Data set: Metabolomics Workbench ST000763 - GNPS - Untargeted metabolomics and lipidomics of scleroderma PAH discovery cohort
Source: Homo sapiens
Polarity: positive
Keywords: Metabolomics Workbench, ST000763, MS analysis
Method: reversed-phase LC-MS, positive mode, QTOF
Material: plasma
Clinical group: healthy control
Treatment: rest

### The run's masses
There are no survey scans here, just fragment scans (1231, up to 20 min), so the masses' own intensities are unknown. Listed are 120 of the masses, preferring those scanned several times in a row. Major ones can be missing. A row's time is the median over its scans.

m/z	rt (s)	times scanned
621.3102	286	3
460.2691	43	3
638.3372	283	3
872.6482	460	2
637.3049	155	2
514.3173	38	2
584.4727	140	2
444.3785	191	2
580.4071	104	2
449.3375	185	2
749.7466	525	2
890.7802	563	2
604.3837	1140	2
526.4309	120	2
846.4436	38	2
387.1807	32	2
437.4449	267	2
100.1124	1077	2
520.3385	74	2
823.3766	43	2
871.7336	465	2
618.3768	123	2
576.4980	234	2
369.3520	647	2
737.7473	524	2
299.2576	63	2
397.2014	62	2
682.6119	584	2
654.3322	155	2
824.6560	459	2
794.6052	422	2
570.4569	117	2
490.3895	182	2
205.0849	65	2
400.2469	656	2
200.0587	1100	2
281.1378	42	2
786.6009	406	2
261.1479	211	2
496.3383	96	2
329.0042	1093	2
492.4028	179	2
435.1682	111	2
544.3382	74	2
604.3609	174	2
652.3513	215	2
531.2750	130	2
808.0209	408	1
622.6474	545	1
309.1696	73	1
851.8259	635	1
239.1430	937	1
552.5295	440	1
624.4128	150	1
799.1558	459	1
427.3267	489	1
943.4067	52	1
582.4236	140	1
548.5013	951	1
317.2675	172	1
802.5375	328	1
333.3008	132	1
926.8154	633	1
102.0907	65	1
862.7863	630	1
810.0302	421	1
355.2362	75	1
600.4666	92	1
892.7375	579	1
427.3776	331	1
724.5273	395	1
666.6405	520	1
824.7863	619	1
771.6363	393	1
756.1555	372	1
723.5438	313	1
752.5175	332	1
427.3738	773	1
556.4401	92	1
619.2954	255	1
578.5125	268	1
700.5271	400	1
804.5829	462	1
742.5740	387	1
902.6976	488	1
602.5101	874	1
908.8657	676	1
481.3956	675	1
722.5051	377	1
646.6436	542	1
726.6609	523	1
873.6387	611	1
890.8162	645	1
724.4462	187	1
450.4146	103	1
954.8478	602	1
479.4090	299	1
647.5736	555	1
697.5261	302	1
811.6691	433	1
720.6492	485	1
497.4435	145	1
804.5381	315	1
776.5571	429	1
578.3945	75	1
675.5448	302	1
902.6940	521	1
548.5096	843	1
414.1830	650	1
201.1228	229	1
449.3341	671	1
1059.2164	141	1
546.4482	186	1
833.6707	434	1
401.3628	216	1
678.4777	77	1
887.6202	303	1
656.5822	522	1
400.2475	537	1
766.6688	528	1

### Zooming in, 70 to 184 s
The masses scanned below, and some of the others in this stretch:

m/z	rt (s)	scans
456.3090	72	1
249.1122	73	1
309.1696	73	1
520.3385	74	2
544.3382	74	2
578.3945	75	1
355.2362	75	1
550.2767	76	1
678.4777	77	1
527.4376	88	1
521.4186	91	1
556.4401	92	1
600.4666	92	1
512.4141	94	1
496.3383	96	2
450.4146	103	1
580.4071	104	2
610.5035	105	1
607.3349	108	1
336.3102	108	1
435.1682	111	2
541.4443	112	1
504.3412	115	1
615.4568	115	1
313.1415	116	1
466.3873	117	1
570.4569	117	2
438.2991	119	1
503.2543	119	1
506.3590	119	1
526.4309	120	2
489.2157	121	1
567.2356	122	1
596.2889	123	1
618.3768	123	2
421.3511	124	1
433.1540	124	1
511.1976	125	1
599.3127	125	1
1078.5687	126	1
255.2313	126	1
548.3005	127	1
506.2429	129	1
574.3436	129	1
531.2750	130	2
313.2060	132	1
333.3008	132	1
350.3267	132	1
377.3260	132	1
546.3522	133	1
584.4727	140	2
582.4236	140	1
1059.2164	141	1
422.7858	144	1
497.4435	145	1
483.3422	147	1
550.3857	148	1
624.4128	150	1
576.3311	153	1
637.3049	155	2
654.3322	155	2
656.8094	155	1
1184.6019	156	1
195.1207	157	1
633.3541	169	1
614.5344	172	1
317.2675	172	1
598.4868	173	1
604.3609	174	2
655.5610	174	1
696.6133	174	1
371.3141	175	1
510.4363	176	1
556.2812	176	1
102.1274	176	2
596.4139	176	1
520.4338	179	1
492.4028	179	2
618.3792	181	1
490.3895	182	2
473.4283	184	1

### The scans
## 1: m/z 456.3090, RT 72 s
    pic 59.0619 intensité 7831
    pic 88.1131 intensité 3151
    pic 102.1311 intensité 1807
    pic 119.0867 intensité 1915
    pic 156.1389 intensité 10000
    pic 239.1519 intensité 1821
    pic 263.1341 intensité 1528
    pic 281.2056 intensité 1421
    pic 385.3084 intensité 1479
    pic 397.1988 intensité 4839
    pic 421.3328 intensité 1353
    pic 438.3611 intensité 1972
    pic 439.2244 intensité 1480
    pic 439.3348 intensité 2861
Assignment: Low-mass fragments fit 156.1389 C9H18NO+, 119.0867 C9H11+, 88.1131 C5H14N+. No confident formula. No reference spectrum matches.

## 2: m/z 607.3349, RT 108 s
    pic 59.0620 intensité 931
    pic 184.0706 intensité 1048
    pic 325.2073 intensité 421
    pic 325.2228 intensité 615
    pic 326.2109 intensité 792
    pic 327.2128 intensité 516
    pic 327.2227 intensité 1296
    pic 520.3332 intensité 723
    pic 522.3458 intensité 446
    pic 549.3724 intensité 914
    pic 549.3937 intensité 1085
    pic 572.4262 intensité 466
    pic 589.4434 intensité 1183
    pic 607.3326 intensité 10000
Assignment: No confident formula. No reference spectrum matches.

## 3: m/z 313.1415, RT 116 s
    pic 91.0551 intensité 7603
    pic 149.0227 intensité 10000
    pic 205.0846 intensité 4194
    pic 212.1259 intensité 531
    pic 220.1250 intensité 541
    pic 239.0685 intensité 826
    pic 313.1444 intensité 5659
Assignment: [M+H]+ of C19H20O4; probably Benzyl butyl phthalate, CCCCOC(=O)c1ccccc1C(=O)OCc1ccccc1 or a near isomer. Estimated probability 0.81. Likely class: Benzene and substituted derivatives.
Fragment ions:
91.0551 C7H7+
149.0227 C8H5O3+
313.1444 C19H21O4+ precursor
Structure candidates for C19H20O4 [M+H]+, most likely first:
Benzyl butyl phthalate, CCCCOC(=O)c1ccccc1C(=O)OCc1ccccc1, p=0.45
none of these, p=0.55

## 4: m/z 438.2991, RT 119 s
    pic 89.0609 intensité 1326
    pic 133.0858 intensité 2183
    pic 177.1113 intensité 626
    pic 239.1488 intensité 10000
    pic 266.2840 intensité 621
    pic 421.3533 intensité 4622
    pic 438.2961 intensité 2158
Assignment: Best ion formula, uncertain: C21H45NO6P+.

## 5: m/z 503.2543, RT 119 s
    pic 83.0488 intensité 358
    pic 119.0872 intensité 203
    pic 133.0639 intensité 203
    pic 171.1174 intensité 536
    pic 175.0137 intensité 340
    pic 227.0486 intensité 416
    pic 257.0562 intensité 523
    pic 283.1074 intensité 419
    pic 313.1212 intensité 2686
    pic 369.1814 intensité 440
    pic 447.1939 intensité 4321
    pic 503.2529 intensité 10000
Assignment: Neutral losses: C4H8 to 447.1939. Low-mass fragments fit 171.1174 C13H15+. No confident formula. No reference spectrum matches.

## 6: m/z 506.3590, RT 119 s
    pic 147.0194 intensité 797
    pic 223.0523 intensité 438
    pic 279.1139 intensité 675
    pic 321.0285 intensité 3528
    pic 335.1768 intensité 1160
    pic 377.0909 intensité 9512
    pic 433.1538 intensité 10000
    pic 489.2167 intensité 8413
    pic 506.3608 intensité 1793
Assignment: Best ion formula, uncertain: C26H53NO6P+. Some main peaks are unassigned, so the spectrum may be mixed.

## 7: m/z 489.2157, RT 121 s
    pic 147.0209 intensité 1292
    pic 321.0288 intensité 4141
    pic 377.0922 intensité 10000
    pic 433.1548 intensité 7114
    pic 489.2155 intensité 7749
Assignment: Best ion formula, uncertain: C23H39O7P2+. Another ion of the same compound would help confirm this. Estimated probability 0.72.
Fragment ions:
147.0209 C5H8O3P+
321.0288 C11H15O7P2+
377.0922 C15H23O7P2+
433.1548 C19H31O7P2+
489.2155 C23H39O7P2+ precursor

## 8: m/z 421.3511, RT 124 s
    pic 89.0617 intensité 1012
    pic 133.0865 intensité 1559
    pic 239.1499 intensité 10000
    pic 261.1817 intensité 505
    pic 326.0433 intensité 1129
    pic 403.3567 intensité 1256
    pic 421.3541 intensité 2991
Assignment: Ion C23H49O6+, likely [M+H]+ of C23H48O6; structure open. This scan alone may not settle the call. Estimated probability 0.73.
Fragment ions:
239.1499 C10H23O6+
421.3541 C23H49O6+ precursor
Structure candidates for C23H48O6 [M+H]+, most likely first:
2-[2-[2-[2-(2-tridecoxyethoxy)ethoxy]ethoxy]ethoxy]ethanol, CCCCCCCCCCCCCOCCOCCOCCOCCOCCO, p=0.07
CCCCCCCOCCOCCOCCOCCOCCOCCCCCC, p=0.03
CCCCCCCCCC(CCC)OCCOCCOCCOCCOCCO, p=0.03
CC(C)CC(C)CCCC(C)CCOCCOCCOCCOCCOCCO, p=0.03
none of these, p=0.84

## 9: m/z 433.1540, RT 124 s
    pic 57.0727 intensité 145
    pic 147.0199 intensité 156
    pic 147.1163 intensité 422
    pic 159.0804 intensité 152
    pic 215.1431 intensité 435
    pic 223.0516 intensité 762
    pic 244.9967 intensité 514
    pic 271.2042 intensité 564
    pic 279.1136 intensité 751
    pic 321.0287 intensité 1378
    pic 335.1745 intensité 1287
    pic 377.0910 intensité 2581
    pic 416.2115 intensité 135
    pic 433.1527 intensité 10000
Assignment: Ion C24H27NaO4P+, likely [M+Na]+ of C24H27O4P; structure open. Another ion of the same compound would help confirm this. Estimated probability 0.74.
Fragment ions:
147.1163 C11H15+
159.0804 C11H11O+
215.1431 C15H19O+
244.9967 C10H7NaO4P+
321.0287 C16H11NaO4P+
377.0910 C20H19NaO4P+
433.1527 C24H27NaO4P+ precursor

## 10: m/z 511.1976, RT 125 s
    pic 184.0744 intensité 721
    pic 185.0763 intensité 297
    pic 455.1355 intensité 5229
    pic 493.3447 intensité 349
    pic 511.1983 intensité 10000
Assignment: Ion C23H38NaO7P2+, likely [M+Na]+ of C23H38O7P2; structure open. Another ion of the same compound would help confirm this. Estimated probability 0.75.
Fragment ions:
455.1355 C19H30NaO7P2+
511.1983 C23H38NaO7P2+ precursor

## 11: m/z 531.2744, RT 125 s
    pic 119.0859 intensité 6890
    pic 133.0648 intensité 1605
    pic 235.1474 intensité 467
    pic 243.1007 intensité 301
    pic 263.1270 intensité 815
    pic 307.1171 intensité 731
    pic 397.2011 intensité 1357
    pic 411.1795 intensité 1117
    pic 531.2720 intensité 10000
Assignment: Best ion formula, uncertain: C33H39O6+. Another ion of the same compound would help confirm this. Estimated probability 0.83.
Fragment ions:
119.0859 C9H11+
133.0648 C9H9O+
235.1474 C18H19+
243.1007 C15H15O3+
263.1270 C15H19O4+
307.1171 C16H19O6+
397.2011 C24H29O5+
411.1795 C24H27O6+
531.2720 C33H39O6+ precursor

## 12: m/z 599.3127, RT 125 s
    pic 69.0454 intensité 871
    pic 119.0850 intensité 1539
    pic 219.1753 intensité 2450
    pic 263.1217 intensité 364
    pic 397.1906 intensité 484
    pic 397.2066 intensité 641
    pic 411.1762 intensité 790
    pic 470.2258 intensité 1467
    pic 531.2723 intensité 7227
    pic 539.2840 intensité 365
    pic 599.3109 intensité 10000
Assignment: Low-mass fragments fit 119.0850 C9H11+, 69.0454 C3H5N2+. No confident formula. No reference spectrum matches.

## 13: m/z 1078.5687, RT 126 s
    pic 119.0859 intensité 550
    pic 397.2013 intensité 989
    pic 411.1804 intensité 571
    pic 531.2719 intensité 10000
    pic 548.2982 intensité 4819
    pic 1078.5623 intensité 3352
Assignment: Best ion formula, uncertain: C66H80NO12+. Another ion of the same compound would help confirm this. Some main peaks are unassigned, so the spectrum may be mixed.

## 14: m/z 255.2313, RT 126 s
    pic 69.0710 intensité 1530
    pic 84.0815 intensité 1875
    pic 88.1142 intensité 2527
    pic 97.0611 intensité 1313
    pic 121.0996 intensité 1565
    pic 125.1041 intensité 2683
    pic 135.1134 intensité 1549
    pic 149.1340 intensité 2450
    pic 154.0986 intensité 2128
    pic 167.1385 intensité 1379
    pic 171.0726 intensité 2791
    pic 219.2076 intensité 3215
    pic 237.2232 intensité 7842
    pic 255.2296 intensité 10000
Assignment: Low-mass fragments fit 69.0710 C5H9+. No confident formula. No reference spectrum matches.

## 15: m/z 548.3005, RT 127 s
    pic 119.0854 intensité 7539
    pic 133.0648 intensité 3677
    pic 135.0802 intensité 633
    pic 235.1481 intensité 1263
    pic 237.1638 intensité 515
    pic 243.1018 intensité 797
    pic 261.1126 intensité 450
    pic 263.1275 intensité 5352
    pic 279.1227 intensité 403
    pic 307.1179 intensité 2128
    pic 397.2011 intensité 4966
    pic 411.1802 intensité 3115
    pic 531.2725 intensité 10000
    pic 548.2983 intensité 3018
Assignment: Ion C33H42NO6+, likely [M+NH4]+ of C33H38O6; structure open. Estimated probability 0.88.
Fragment ions:
119.0854 C9H11+
133.0648 C9H9O+
135.0802 C9H11O+
235.1481 C18H19+
237.1638 C18H21+
243.1018 C15H15O3+
261.1126 C15H17O4+
263.1275 C15H19O4+
279.1227 C15H19O5+
307.1179 C16H19O6+
397.2011 C24H29O5+
411.1802 C24H27O6+
531.2725 C33H39O6+
548.2983 C33H42NO6+ precursor

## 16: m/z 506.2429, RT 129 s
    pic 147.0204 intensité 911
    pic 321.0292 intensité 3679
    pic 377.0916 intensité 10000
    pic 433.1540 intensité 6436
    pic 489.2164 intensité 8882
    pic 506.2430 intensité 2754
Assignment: Elutes with scan 10, and together they fit one molecule, C23H38O7P2, as [M+Na]+ there and [M+NH4]+ here. So this ion is probably C23H42NO7P2+.
Fragment ions:
147.0204 C5H8O3P+
321.0292 C11H15O7P2+
377.0916 C15H23O7P2+
433.1540 C19H31O7P2+
489.2164 C23H39O7P2+
506.2430 C23H42NO7P2+ precursor
Structure candidates for C23H38O7P2 [M+NH4]+, most likely first:
CC(C)(C)c1cc(C(C)(C)C)c(OP2OCC3(CO2)COP(=O)(O)OC3)c(C(C)(C)C)c1 (in silico), p=0.18
none of these, p=0.82

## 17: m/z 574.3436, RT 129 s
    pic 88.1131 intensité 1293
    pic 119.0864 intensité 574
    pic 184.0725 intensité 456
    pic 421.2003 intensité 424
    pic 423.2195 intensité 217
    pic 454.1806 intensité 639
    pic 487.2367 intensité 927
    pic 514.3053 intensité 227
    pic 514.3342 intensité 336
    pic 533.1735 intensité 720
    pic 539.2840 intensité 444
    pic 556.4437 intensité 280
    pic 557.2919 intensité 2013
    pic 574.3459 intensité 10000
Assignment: Low-mass fragments fit 119.0864 C9H11+, 88.1131 C5H14N+. No confident formula. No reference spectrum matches.

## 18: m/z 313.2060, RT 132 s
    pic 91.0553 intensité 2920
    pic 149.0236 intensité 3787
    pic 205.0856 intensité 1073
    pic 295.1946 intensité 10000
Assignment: Neutral losses: H2O to 295.1946. Low-mass fragments fit 91.0553 C7H7+. No confident formula. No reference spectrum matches.

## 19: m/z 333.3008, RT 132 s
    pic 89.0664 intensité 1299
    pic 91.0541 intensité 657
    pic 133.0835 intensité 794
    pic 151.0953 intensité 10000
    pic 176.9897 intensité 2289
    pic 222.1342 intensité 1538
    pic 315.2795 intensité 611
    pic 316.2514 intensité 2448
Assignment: The ion is C19H41O4+. This scan alone may not settle the call.

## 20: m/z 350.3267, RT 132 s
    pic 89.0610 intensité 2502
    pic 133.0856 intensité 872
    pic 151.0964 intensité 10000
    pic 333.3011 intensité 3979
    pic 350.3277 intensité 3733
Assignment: [M+NH4]+ of C19H40O4; a weak lead is 2-[2-(2-tridecoxyethoxy)ethoxy]ethanol, CCCCCCCCCCCCCOCCOCCOCCO or something close to it. Estimated probability 0.51. Likely class: Organooxygen compounds.
Fragment ions:
151.0964 C6H15O4+
333.3011 C19H41O4+
350.3277 C19H44NO4+ precursor

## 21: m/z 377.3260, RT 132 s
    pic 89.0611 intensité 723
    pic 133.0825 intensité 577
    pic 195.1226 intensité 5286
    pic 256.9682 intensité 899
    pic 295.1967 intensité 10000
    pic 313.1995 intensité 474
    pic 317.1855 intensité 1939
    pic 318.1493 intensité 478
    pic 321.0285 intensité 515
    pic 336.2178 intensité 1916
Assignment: Best ion formula, uncertain: C21H45O5+. This scan alone may not settle the call.

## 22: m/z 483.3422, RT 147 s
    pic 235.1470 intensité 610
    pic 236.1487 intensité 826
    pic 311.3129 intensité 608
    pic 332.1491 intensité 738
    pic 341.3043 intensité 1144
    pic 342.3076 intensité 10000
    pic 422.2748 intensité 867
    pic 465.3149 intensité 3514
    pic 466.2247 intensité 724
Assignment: Best ion formula, uncertain: C29H48NaO4+. Another ion of the same compound would help confirm this.

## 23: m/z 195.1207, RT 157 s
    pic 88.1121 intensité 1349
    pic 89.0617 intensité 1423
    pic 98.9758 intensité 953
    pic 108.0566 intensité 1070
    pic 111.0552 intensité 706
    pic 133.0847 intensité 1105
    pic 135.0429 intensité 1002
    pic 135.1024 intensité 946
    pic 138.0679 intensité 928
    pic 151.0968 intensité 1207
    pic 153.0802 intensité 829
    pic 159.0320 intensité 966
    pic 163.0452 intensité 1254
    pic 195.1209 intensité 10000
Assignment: Best ion formula, uncertain: C11H16NO2+. What was isolated is the M+1 isotope of that ion.

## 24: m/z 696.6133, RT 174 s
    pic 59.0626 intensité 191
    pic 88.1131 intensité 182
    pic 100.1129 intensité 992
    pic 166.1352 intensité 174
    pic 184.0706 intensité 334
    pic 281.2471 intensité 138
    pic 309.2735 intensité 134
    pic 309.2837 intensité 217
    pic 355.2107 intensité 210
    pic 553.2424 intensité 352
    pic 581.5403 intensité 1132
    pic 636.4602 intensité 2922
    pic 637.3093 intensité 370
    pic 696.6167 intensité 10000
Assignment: Low-mass fragments fit 100.1129 C6H14N+, 88.1131 C5H14N+. No confident formula. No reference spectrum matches.

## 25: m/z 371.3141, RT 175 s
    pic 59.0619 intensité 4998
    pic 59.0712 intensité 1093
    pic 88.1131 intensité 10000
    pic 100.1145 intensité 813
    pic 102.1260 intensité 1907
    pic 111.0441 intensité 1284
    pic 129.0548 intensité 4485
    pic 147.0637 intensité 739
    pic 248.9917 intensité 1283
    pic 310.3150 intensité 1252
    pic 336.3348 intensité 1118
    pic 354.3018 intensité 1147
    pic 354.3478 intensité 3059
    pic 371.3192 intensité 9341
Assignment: Low-mass fragments fit 88.1131 C5H14N+. No confident formula. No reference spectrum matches.

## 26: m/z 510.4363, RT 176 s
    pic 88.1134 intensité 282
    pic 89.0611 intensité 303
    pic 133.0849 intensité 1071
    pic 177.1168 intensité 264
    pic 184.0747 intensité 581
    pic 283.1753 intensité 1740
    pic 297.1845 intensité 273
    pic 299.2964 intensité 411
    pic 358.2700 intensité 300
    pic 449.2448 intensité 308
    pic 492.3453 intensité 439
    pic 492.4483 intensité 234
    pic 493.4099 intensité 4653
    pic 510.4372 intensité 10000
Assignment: Best ion formula, uncertain: C27H60NO7+. The call may need more than this one scan. Estimated probability 0.58.
Fragment ions:
283.1753 C12H27O7+
493.4099 C27H57O7+
510.4372 C27H60NO7+ precursor
Structure candidates for C27H56O7 [M+NH4]+, most likely first:
CCCCCCCCCCCCCCCOCCOCCOCCOCCOCCOCCO, p=0.27
none of these, p=0.73

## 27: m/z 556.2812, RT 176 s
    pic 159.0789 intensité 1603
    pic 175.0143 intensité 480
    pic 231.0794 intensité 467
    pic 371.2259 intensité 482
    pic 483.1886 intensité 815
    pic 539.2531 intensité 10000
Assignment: Neutral losses: NH3 to 539.2531. Tentative formulas, best first: C33H38N3O5+ 0.18; C31H37F3N3O3+ 0.14. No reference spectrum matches.

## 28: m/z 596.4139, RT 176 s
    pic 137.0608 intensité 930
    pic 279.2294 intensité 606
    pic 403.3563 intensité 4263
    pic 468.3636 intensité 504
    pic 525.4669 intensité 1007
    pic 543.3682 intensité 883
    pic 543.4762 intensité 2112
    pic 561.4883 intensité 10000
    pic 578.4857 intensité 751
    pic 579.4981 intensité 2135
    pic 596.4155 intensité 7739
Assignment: Ion C33H58NO8+, likely [M+NH4]+ of C33H54O8; structure open. Some main peaks are unassigned, so the spectrum may be mixed.

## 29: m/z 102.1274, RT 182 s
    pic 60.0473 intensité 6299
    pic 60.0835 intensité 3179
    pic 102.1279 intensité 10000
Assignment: Best ion formula, uncertain: C6H16N+.

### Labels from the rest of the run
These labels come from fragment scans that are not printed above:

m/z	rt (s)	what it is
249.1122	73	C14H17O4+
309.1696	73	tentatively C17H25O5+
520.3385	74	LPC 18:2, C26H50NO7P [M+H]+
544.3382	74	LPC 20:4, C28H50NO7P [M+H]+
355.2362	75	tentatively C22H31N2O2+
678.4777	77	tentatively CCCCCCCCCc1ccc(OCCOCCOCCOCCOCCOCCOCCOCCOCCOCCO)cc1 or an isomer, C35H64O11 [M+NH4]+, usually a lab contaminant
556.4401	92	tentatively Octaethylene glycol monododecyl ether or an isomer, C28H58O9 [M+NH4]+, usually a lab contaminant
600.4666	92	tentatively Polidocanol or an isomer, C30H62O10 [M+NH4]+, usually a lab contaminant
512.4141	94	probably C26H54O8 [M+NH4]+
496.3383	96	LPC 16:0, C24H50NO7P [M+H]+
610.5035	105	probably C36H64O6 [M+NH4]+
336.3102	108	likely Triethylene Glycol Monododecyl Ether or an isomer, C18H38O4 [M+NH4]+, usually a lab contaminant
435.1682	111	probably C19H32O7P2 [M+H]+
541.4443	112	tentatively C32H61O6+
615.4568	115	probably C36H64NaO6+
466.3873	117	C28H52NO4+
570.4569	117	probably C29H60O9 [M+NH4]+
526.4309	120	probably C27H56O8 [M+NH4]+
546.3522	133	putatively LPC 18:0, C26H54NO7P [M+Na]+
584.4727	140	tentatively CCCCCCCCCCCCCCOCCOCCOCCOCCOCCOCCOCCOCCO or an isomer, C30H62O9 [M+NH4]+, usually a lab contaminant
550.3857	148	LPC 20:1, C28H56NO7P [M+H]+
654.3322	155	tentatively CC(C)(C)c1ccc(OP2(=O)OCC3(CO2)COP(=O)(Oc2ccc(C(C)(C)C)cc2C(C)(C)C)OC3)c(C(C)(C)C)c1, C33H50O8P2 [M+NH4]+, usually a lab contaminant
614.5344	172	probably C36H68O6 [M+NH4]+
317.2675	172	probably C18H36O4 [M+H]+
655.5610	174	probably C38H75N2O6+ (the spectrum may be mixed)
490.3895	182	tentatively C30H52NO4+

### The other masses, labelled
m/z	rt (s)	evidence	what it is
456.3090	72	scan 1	unassigned
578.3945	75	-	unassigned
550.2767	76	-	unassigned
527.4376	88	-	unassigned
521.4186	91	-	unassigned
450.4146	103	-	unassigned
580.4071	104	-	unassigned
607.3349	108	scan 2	unassigned
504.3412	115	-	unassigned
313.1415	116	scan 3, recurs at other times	likely Benzyl butyl phthalate or an isomer, C19H20O4 [M+H]+, usually a lab contaminant (perhaps background, or a peak's tail)
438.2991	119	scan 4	tentatively C21H45NO6P+
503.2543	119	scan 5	unassigned
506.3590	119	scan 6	tentatively C26H53NO6P+ (the spectrum may be mixed)
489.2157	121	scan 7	tentatively C23H39O7P2+
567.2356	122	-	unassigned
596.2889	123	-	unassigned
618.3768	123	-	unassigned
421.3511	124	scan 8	probably C23H48O6 [M+H]+
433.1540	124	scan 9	probably C24H27O4P [M+Na]+
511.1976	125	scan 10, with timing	probably [M+Na]+ of the molecule that gives 506.2429 (C23H38O7P2)
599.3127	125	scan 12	unassigned
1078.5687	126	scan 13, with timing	probably [2M+NH4]+ of the molecule that gives 548.3005 (C33H38O6)
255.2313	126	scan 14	unassigned
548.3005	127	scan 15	probably C33H38O6 [M+NH4]+
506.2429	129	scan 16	probably C23H38O7P2 [M+NH4]+
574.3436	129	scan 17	unassigned
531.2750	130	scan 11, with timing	probably [M+H]+ of the molecule that gives 548.3005 (C33H38O6)
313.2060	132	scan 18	unassigned
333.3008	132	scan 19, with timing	probably [M+H]+ of the molecule that gives 350.3267 (tentatively 2-[2-(2-tridecoxyethoxy)ethoxy]ethanol or an isomer), usually a lab contaminant
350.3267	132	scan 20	tentatively 2-[2-(2-tridecoxyethoxy)ethoxy]ethanol or an isomer, C19H40O4 [M+NH4]+, usually a lab contaminant
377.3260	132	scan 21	tentatively C21H45O5+
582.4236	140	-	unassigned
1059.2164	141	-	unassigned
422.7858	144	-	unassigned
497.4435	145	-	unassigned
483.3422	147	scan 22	tentatively C29H48NaO4+
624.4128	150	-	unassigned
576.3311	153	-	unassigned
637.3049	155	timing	probably [M+H]+ of the molecule that gives 654.3322 (C33H50O8P2), usually a lab contaminant
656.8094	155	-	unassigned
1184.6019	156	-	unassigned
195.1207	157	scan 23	perhaps an isotope peak of C11H16NO2+
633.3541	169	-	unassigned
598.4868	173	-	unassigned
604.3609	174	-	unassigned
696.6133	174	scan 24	unassigned
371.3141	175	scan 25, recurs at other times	unassigned (perhaps background, or a peak's tail)
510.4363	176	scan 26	tentatively C27H60NO7+
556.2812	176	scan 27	unassigned
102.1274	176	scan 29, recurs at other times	tentatively C6H16N+ (perhaps background, or a peak's tail)
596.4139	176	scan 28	probably C33H54O8 [M+NH4]+ (the spectrum may be mixed)
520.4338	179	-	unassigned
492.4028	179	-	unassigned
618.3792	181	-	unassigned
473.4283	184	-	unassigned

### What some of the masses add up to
- At 127 s, 3 masses probably come from one molecule, C33H38O6: 548.3005 [M+NH4]+, 531.2750 [M+H]+ and 1078.5687 [2M+NH4]+.
- At 129 s, 2 masses probably come from one molecule, C23H38O7P2: 506.2429 [M+NH4]+ and 511.1976 [M+Na]+.
- At 132 s, 2 masses probably come from one molecule, tentatively 2-[2-(2-tridecoxyethoxy)ethoxy]ethanol or an isomer (C19H40O4), usually a lab contaminant: 350.3267 [M+NH4]+ and 333.3008 [M+H]+.
- At 155 s, 2 masses probably come from one molecule, tentatively CC(C)(C)c1ccc(OP2(=O)OCC3(CO2)COP(=O)(Oc2ccc(C(C)(C)C)cc2C(C)(C)C)OC3)c(C(C)(C)C)c1 (C33H50O8P2), usually a lab contaminant: 654.3322 [M+NH4]+ and 637.3049 [M+H]+.